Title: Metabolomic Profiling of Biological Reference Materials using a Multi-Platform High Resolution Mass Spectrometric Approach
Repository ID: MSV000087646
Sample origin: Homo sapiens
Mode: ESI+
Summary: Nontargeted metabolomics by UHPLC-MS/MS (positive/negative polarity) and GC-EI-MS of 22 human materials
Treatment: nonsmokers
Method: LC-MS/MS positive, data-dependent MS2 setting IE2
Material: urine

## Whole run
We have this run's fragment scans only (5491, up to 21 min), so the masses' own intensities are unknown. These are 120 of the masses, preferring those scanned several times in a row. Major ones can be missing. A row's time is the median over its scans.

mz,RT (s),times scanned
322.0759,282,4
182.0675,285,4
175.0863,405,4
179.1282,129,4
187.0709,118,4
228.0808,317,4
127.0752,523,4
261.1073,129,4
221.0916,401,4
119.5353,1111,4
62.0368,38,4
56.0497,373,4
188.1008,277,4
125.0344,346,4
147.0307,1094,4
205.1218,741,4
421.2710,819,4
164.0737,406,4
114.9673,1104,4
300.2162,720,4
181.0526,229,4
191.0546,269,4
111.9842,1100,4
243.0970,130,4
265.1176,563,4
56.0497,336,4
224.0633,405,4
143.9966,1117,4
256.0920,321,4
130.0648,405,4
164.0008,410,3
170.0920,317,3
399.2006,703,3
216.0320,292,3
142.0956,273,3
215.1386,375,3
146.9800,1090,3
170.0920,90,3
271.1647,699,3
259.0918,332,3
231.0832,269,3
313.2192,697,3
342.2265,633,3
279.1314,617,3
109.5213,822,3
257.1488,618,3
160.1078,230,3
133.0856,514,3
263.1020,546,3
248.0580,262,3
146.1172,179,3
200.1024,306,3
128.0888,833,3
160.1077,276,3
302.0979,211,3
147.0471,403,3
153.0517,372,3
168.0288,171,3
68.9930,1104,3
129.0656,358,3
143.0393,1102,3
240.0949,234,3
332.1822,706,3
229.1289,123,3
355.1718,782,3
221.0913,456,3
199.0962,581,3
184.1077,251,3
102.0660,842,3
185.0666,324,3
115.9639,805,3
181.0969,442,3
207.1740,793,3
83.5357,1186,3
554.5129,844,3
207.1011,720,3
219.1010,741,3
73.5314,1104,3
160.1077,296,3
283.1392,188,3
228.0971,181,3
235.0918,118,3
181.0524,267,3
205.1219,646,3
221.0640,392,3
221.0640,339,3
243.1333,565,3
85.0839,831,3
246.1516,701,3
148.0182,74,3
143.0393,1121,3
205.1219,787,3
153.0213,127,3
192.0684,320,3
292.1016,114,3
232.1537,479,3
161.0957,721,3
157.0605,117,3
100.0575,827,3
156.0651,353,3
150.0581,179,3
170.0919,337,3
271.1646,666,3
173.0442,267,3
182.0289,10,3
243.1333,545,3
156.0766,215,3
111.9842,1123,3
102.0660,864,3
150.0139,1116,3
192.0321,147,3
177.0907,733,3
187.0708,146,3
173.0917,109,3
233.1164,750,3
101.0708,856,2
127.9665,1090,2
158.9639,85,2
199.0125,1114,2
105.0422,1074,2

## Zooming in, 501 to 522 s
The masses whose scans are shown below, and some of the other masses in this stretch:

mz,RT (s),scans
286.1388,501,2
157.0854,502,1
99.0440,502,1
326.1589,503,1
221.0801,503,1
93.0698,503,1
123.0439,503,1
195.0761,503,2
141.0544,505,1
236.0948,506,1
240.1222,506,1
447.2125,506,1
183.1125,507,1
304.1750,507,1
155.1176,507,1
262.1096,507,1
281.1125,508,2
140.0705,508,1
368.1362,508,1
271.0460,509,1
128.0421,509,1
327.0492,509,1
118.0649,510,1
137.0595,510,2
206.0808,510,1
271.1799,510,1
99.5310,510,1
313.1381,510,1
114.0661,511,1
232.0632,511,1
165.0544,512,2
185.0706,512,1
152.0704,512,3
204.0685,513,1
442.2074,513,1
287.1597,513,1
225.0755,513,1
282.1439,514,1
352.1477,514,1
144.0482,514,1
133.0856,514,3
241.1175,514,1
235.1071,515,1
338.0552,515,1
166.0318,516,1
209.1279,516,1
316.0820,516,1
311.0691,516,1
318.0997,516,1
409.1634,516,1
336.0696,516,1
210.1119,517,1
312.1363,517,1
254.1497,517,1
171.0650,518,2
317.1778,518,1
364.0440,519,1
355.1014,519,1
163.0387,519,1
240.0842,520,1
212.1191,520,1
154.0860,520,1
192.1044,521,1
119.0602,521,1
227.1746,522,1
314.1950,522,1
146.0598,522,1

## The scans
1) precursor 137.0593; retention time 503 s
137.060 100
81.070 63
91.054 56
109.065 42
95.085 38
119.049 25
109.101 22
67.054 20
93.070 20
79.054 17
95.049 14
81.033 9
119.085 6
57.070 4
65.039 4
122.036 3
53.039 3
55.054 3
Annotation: The ion is C8H9O2+. Confidence 1.00.
Peaks: m/z 53.039 C4H5+ (loss of C4H4O2) | m/z 55.054 C4H7+ (loss of C4H2O2) | m/z 65.039 C5H5+ (loss of C3H4O2) | m/z 67.054 C5H7+ (loss of C3H2O2) | m/z 79.054 C6H7+ (loss of C2H2O2) | m/z 81.033 C5H5O+ (loss of C3H4O) | m/z 81.070 C6H9+ (loss of C2O2) | m/z 91.054 C7H7+ (loss of CH2O2) | m/z 93.070 C7H9+ (loss of CO2) | m/z 95.049 C6H7O+ (loss of C2H2O) | m/z 109.065 C7H9O+ (loss of CO) | m/z 119.049 C8H7O+ (loss of H2O) | m/z 137.060 C8H9O2+ precursor

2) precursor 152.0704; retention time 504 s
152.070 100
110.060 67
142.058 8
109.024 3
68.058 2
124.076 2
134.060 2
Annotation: The ion is C8H10NO2+. Confidence 1.00.
Peaks: m/z 110.060 C6H8NO+ (loss of C2H2O) | m/z 152.070 C8H10NO2+ precursor

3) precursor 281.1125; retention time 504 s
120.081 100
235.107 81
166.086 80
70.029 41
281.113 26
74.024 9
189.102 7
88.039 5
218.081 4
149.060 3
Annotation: [M+H]+ of C13H16N2O5; best candidate, uncertain: beta-aspartyl-phenylalanine, NC(CC(=O)NC(Cc1ccccc1)C(=O)O)C(=O)O. Confidence 0.62.
Peaks: m/z 70.029 C3H4NO+ | m/z 74.024 C2H4NO2+ | m/z 88.039 C3H6NO2+ | m/z 120.081 C8H10N+ | m/z 166.086 C9H12NO2+ | m/z 189.102 C11H13N2O+ (loss of C2H4O4) | m/z 218.081 C12H12NO3+ (loss of CH5NO2) | m/z 235.107 C12H15N2O3+ (loss of CH2O2) | m/z 281.113 C13H17N2O5+ precursor
Chance of each structure for C13H16N2O5 [M+H]+: beta-aspartyl-phenylalanine, NC(CC(=O)NC(Cc1ccccc1)C(=O)O)C(=O)O (0.62) | Asp-Phe, NC(CC(=O)O)C(=O)NC(Cc1ccccc1)C(=O)O (0.05) | something else (0.33)

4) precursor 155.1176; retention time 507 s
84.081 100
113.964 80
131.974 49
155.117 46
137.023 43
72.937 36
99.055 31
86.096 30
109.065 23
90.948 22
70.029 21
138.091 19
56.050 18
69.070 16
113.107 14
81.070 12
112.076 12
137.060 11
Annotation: Likely formula C8H14N2O ([M+H]+, ion C8H15N2O+). Confidence 0.76.
Peaks: m/z 56.050 C3H6N+ (loss of C5H9NO) | m/z 69.070 C5H9+ (loss of C3H6N2O) | m/z 70.029 C3H4NO+ (loss of C5H11N) | m/z 81.070 C6H9+ (loss of C2H6N2O) | m/z 84.081 C5H10N+ (loss of C3H5NO) | m/z 86.096 C5H12N+ (loss of C3H3NO) | m/z 99.055 C4H7N2O+ (loss of C4H8) | m/z 109.065 C7H9O+ (loss of CH6N2) | m/z 112.076 C6H10NO+ (loss of C2H5N) | m/z 113.107 C6H13N2+ (loss of C2H2O) | m/z 138.091 C8H12NO+ (loss of NH3) | m/z 155.117 C8H15N2O+ precursor

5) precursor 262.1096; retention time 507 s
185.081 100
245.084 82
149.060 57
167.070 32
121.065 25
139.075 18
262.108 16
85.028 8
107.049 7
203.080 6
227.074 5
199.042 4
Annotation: Mass differences fit NH3 to 245.084. Tentative formulas, best first: C11H20NO4S+, score 0.84. Under C11H20NO4S+: fragment formulas: 245.084 C11H17O4S+, 199.042 C9H11O3S+, 185.081 C9H13O4+, 167.070 C9H11O3+, 149.060 C9H9O2+, 139.075 C8H11O2+, 121.065 C8H9O+, 107.049 C7H7O+, 85.028 C4H5O2+. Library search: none.

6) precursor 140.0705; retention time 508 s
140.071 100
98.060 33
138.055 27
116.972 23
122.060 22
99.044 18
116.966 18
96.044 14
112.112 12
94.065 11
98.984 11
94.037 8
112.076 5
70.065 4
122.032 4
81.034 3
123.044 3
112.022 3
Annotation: The ion is C7H10NO2+. Confidence 0.98.
Peaks: m/z 70.065 C4H8N+ (loss of C3H2O2) | m/z 81.034 C5H5O+ (loss of C2H5NO) | m/z 94.065 C6H8N+ (loss of CH2O2) | m/z 96.044 C5H6NO+ (loss of C2H4O) | m/z 98.060 C5H8NO+ (loss of C2H2O) | m/z 99.044 C5H7O2+ (loss of C2H3N) | m/z 112.076 C6H10NO+ (loss of CO) | m/z 122.060 C7H8NO+ (loss of H2O) | m/z 123.044 C7H7O2+ (loss of NH3) | m/z 140.071 C7H10NO2+ precursor

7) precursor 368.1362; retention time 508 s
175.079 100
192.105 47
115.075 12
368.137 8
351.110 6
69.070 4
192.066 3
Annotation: Mass differences fit C6H8O6 to 192.105. Tentative formulas, best first: C14H26NO8S+, score 0.50. Under C14H26NO8S+: assigned product ions: 351.110 C14H23O8S+, 192.105 C8H18NO2S+, 175.079 C8H15O2S+, 115.075 C6H11O2+, 69.070 C5H9+. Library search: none.

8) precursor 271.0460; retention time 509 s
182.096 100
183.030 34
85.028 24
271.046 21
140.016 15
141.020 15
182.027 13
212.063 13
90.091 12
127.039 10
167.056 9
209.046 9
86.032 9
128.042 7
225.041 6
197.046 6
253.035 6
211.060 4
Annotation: Small ions: 127.039 C6H7O3+, 85.028 C4H5O2+. No formula scored well. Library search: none.

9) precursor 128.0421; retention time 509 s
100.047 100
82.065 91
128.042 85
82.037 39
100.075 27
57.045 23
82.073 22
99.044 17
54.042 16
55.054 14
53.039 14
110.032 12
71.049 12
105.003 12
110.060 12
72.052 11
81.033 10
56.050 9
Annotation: The ion is C6H7O3+. What was isolated is the M+1 isotope of that ion.

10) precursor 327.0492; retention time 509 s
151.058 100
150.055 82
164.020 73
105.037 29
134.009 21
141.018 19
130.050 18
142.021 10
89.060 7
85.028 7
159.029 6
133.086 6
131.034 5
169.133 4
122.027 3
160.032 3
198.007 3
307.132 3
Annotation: Small ions: 159.029 C6H7O5+, 141.018 C6H5O4+, 133.086 C6H13O3+, 130.050 C5H8NO3+, 89.060 C4H9O2+, 85.028 C4H5O2+. No formula scored well. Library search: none.

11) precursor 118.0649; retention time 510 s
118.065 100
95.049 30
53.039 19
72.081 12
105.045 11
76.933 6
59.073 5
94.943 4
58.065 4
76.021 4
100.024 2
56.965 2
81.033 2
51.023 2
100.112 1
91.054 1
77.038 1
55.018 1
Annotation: The ion is C8H8N+.

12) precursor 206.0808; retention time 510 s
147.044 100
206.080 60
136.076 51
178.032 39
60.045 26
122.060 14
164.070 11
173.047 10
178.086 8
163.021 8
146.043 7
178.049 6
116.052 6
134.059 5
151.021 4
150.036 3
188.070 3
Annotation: The ion is C11H12NO3+. Confidence 1.00.
Peaks: m/z 60.045 C2H6NO+ | m/z 122.060 C7H8NO+ (loss of C4H4O2) | m/z 134.059 C8H8NO+ (loss of C3H4O2) | m/z 136.076 C8H10NO+ (loss of C3H2O2) | m/z 147.044 C9H7O2+ (loss of C2H5NO) | m/z 164.070 C9H10NO2+ (loss of C2H2O) | m/z 173.047 C10H7NO2+• | m/z 178.049 C9H8NO3+ (loss of C2H4) | m/z 178.086 C10H12NO2+ (loss of CO) | m/z 206.080 C11H12NO3+ precursor

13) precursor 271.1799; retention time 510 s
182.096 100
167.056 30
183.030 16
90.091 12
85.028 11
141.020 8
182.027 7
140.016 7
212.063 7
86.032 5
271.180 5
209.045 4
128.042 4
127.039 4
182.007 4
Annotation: [M+H]+ of C17H22N2O; best candidate, uncertain: Doxylamine, CN(C)CCOC(C)(c1ccccc1)c1ccccn1. Confidence 0.58. Likely class: Benzene and substituted derivatives.
Peaks: m/z 90.091 C4H12NO+ | m/z 182.096 C13H12N+ (loss of C4H11NO) | m/z 271.180 C17H23N2O+ precursor
Chance of each structure for C17H22N2O [M+H]+: Doxylamine, CN(C)CCOC(C)(c1ccccc1)c1ccccn1 (0.58) | N,N-dimethyl-2-(1-phenyl-1-pyridin-4-ylethoxy)ethanamine, CN(C)CCOC(C)(c1ccccc1)c1ccncc1 (0.07) | CNCCCOC(C)(c1ccccc1)c1ccccn1 (in silico) (0.04) | something else (0.31)

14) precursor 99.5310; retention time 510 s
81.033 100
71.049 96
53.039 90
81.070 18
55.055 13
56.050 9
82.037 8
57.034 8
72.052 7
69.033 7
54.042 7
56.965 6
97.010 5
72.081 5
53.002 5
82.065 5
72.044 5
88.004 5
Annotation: No formula scored well. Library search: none.

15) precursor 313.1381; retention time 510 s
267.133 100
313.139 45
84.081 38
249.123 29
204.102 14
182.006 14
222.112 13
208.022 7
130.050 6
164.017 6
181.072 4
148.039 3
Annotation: Likely formula C14H20N2O6 ([M+H]+, ion C14H21N2O6+). Confidence 0.85. Likely class: Carboxylic acids and derivatives.
Peaks: m/z 84.081 C5H10N+ | m/z 130.050 C5H8NO3+ | m/z 204.102 C12H14NO2+ | m/z 222.112 C12H16NO3+ (loss of C2H5NO3) | m/z 249.123 C13H17N2O3+ (loss of CH2O2 + H2O) | m/z 267.133 C13H19N2O4+ (loss of CH2O2) | m/z 313.139 C14H21N2O6+ precursor

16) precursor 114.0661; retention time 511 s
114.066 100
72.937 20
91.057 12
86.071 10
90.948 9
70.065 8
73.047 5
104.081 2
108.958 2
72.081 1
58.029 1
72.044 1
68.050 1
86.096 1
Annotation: The ion is C4H8N3O+. A better scan would help confirm this.

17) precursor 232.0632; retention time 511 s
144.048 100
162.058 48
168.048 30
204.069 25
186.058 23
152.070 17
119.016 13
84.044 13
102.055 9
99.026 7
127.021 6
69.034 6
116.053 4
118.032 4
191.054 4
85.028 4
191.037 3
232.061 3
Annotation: The ion is C9H14NO4S+. Confidence 1.00. Likely class: Carboxylic acids and derivatives.
Peaks: m/z 69.034 C4H5O+ | m/z 84.044 C4H6NO+ | m/z 99.026 C5H7S+ | m/z 102.055 C4H8NO2+ | m/z 116.053 C5H10NS+ | m/z 118.032 C4H8NOS+ | m/z 119.016 C4H7O2S+ | m/z 127.021 C6H7OS+ | m/z 144.048 C6H10NOS+ (loss of C3H4O3) | m/z 152.070 C8H10NO2+ (loss of CH4O2S) | m/z 162.058 C6H12NO2S+ (loss of C3H2O2) | m/z 168.048 C8H10NOS+ (loss of CH2O2 + H2O) | m/z 186.058 C8H12NO2S+ (loss of CH2O2) | m/z 204.069 C8H14NO3S+ (loss of CO) | m/z 232.061 C9H14NO4S+ precursor
Chance of each structure for C9H15NO5S [M+H-H2O]+: CC(=O)NC(CSCC(C)C(=O)O)C(=O)O (0.18) | 3-[(2R)-2-acetamido-2-carboxyethyl]sulfanylbutanoic acid, CC(=O)NC(CSC(C)CC(=O)O)C(=O)O (0.03) | CC(=O)NC(CSCCCC(=O)O)C(=O)O (in silico) (0.03) | something else (0.76)

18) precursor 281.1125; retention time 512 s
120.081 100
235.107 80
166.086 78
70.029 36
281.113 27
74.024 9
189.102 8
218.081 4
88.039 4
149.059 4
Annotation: [M+H]+ of C13H16N2O5; best candidate, uncertain: beta-aspartyl-phenylalanine, NC(CC(=O)NC(Cc1ccccc1)C(=O)O)C(=O)O. Confidence 0.62.
Peaks: m/z 70.029 C3H4NO+ | m/z 74.024 C2H4NO2+ | m/z 120.081 C8H10N+ | m/z 166.086 C9H12NO2+ | m/z 189.102 C11H13N2O+ (loss of C2H4O4) | m/z 218.081 C12H12NO3+ (loss of CH5NO2) | m/z 235.107 C12H15N2O3+ (loss of CH2O2) | m/z 281.113 C13H17N2O5+ precursor
Chance of each structure for C13H16N2O5 [M+H]+: beta-aspartyl-phenylalanine, NC(CC(=O)NC(Cc1ccccc1)C(=O)O)C(=O)O (0.62) | Asp-Phe, NC(CC(=O)O)C(=O)NC(Cc1ccccc1)C(=O)O (0.05) | something else (0.33)

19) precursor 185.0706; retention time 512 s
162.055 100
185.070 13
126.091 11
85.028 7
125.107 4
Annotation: No formula scored well. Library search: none.

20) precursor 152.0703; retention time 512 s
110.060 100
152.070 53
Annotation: The ion is C8H10NO2+. Confidence 1.00.
Peaks: m/z 110.060 C6H8NO+ (loss of C2H2O) | m/z 152.070 C8H10NO2+ precursor

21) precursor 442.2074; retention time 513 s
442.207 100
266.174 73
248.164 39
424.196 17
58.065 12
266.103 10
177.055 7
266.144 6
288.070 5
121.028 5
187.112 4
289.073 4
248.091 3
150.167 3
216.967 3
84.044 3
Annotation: Tentative formulas, best first: C21H32NO9+, score 0.72. Under C21H32NO9+: assigned ions: 424.196 C21H30NO8+, 266.174 C15H24NO3+, 266.103 C13H16NO5+, 248.164 C15H22NO2+, 248.091 C13H14NO4+, 187.112 C13H15O+, 177.055 C10H9O3+, 121.028 C7H5O2+, 58.065 C3H8N+. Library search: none.

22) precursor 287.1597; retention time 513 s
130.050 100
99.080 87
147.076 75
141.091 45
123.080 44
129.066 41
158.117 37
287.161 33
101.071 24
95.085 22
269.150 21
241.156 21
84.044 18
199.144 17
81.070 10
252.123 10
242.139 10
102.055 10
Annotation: Likely formula C13H22N2O5 ([M+H]+, ion C13H23N2O5+). Confidence 0.81. Likely class: Carboxylic acids and derivatives.
Peaks: m/z 81.070 C6H9+ | m/z 84.044 C4H6NO+ | m/z 95.085 C7H11+ | m/z 99.080 C6H11O+ | m/z 101.071 C4H9N2O+ | m/z 102.055 C4H8NO2+ | m/z 123.080 C8H11O+ | m/z 129.066 C5H9N2O2+ | m/z 130.050 C5H8NO3+ | m/z 141.091 C8H13O2+ | m/z 147.076 C5H11N2O3+ | m/z 158.117 C8H16NO2+ | m/z 199.144 C10H19N2O2+ (loss of C3H4O3) | m/z 242.139 C12H20NO4+ (loss of CH3NO) | m/z 252.123 C13H18NO4+ (loss of H2O + NH3) | m/z 269.150 C13H21N2O4+ (loss of H2O) | m/z 287.161 C13H23N2O5+ precursor

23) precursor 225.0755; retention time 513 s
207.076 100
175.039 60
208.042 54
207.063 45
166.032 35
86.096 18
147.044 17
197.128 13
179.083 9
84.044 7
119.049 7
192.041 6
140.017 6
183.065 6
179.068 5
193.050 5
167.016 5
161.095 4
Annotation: Small ions: 84.044 C4H6NO+. No formula scored well. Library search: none.

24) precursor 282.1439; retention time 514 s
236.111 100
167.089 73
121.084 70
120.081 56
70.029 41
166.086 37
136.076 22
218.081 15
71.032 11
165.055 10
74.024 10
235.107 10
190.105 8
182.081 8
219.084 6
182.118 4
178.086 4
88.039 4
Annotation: Small ions: 136.076 C8H10NO+, 120.081 C8H10N+, 74.024 C2H4NO2+, 70.029 C3H4NO+. No formula scored well. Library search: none.

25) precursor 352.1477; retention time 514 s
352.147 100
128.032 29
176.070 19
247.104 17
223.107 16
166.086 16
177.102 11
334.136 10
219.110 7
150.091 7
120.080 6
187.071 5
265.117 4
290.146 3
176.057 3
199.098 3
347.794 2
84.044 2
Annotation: Likely formula C14H23N3O6 ([M+Na]+, ion C14H23N3NaO6+). A better scan would help confirm this. Confidence 0.89.
Peaks: m/z 84.044 C4H6NO+ | m/z 120.080 C8H10N+ | m/z 128.032 C3H7NNaO3+ | m/z 150.091 C9H12NO+ | m/z 166.086 C9H12NO2+ | m/z 176.070 C10H10NO2+ | m/z 177.102 C10H13N2O+ | m/z 187.071 C7H11N2O4+ | m/z 219.110 C10H16N2NaO2+ | m/z 223.107 C11H15N2O3+ | m/z 247.104 C11H16N2NaO3+ | m/z 290.146 C13H21N3NaO3+ (loss of CH2O3) | m/z 334.136 C14H21N3NaO5+ (loss of H2O) | m/z 352.147 C14H23N3NaO6+ precursor

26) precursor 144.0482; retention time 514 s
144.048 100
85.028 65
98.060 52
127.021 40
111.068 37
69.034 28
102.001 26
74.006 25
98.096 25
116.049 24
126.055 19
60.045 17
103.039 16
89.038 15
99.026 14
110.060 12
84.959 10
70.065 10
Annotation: Mass differences fit NH3 to 127.021, H2S to 110.060, C3H6 to 102.001, CH3NO to 99.026. Small ions: 110.060 C6H8NO+, 98.060 C5H8NO+, 70.065 C4H8N+, 69.034 C4H5O+, 60.045 C2H6NO+. No formula scored well. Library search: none.

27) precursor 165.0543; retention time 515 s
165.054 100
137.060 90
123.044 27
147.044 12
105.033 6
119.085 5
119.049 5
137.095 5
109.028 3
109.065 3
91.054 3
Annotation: The ion is C9H9O3+. Confidence 1.00.
Peaks: m/z 105.033 C7H5O+ (loss of C2H4O2) | m/z 119.049 C8H7O+ (loss of CH2O2) | m/z 123.044 C7H7O2+ (loss of C2H2O) | m/z 137.060 C8H9O2+ (loss of CO) | m/z 147.044 C9H7O2+ (loss of H2O) | m/z 165.054 C9H9O3+ precursor

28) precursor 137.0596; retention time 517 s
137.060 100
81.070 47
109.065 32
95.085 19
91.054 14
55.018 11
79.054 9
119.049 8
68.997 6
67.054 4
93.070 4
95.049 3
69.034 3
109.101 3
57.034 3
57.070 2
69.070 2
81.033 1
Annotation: Likely formula C8H8O2 ([M+H]+, ion C8H9O2+). Confidence 0.79.
Peaks: m/z 55.018 C3H3O+ (loss of C5H6O) | m/z 57.034 C3H5O+ (loss of C5H4O) | m/z 67.054 C5H7+ (loss of C3H2O2) | m/z 68.997 C3HO2+ (loss of C5H8) | m/z 69.034 C4H5O+ (loss of C4H4O) | m/z 79.054 C6H7+ (loss of C2H2O2) | m/z 81.070 C6H9+ (loss of C2O2) | m/z 91.054 C7H7+ (loss of CH2O2) | m/z 93.070 C7H9+ (loss of CO2) | m/z 95.049 C6H7O+ (loss of C2H2O) | m/z 109.065 C7H9O+ (loss of CO) | m/z 119.049 C8H7O+ (loss of H2O) | m/z 137.060 C8H9O2+ precursor

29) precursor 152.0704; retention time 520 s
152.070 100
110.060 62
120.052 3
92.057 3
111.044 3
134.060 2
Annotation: The ion is C8H10NO2+. Confidence 1.00.
Peaks: m/z 110.060 C6H8NO+ (loss of C2H2O) | m/z 111.044 C6H7O2+ (loss of C2H3N) | m/z 152.070 C8H10NO2+ precursor

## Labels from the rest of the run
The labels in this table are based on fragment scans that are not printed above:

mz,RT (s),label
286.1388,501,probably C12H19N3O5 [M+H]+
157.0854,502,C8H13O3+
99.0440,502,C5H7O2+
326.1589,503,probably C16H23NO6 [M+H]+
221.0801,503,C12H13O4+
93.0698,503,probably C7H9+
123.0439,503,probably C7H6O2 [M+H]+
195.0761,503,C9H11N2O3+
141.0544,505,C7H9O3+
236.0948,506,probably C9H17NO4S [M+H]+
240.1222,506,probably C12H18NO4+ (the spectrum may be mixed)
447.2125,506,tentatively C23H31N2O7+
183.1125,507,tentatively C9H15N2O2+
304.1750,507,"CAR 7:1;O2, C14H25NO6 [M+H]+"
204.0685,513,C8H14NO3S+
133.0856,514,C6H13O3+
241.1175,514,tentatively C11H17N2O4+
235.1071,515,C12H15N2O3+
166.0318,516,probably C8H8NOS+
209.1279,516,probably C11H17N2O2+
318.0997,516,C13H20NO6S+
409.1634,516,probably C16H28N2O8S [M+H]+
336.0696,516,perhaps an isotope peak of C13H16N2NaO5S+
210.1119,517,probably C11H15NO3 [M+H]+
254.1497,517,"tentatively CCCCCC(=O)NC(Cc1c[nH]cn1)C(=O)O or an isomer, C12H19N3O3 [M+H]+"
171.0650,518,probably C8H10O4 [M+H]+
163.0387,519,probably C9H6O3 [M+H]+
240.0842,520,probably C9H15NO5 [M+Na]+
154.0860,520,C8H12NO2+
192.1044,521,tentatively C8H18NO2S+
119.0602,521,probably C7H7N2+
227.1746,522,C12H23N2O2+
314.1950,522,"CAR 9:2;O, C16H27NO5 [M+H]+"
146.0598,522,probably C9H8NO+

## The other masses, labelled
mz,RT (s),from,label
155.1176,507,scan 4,probably C8H14N2O [M+H]+
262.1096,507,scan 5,no label
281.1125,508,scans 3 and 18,"tentatively beta-aspartyl-phenylalanine, C13H16N2O5 [M+H]+"
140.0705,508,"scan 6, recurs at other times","C7H10NO2+ (perhaps background, or a peak's tail)"
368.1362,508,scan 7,no label
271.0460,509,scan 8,no label
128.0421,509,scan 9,perhaps an isotope peak of C6H7O3+
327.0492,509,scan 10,no label
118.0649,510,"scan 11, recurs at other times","probably C8H8N+ (perhaps background, or a peak's tail)"
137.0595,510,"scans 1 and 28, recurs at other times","probably C8H8O2 [M+H]+ (perhaps background, or a peak's tail)"
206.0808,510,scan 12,C11H12NO3+
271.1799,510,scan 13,"tentatively Doxylamine, C17H22N2O [M+H]+"
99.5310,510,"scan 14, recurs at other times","no label (perhaps background, or a peak's tail)"
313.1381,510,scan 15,probably C14H20N2O6 [M+H]+
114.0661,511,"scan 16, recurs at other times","probably C4H8N3O+ (perhaps background, or a peak's tail)"
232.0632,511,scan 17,C9H14NO4S+
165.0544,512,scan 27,C9H9O3+
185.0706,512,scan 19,no label
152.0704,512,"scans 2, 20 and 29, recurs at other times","C8H10NO2+ (perhaps background, or a peak's tail)"
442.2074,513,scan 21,no label
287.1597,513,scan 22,probably C13H22N2O5 [M+H]+
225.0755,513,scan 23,no label
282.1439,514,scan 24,no label
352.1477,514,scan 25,probably C14H23N3O6 [M+Na]+
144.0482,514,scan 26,no label
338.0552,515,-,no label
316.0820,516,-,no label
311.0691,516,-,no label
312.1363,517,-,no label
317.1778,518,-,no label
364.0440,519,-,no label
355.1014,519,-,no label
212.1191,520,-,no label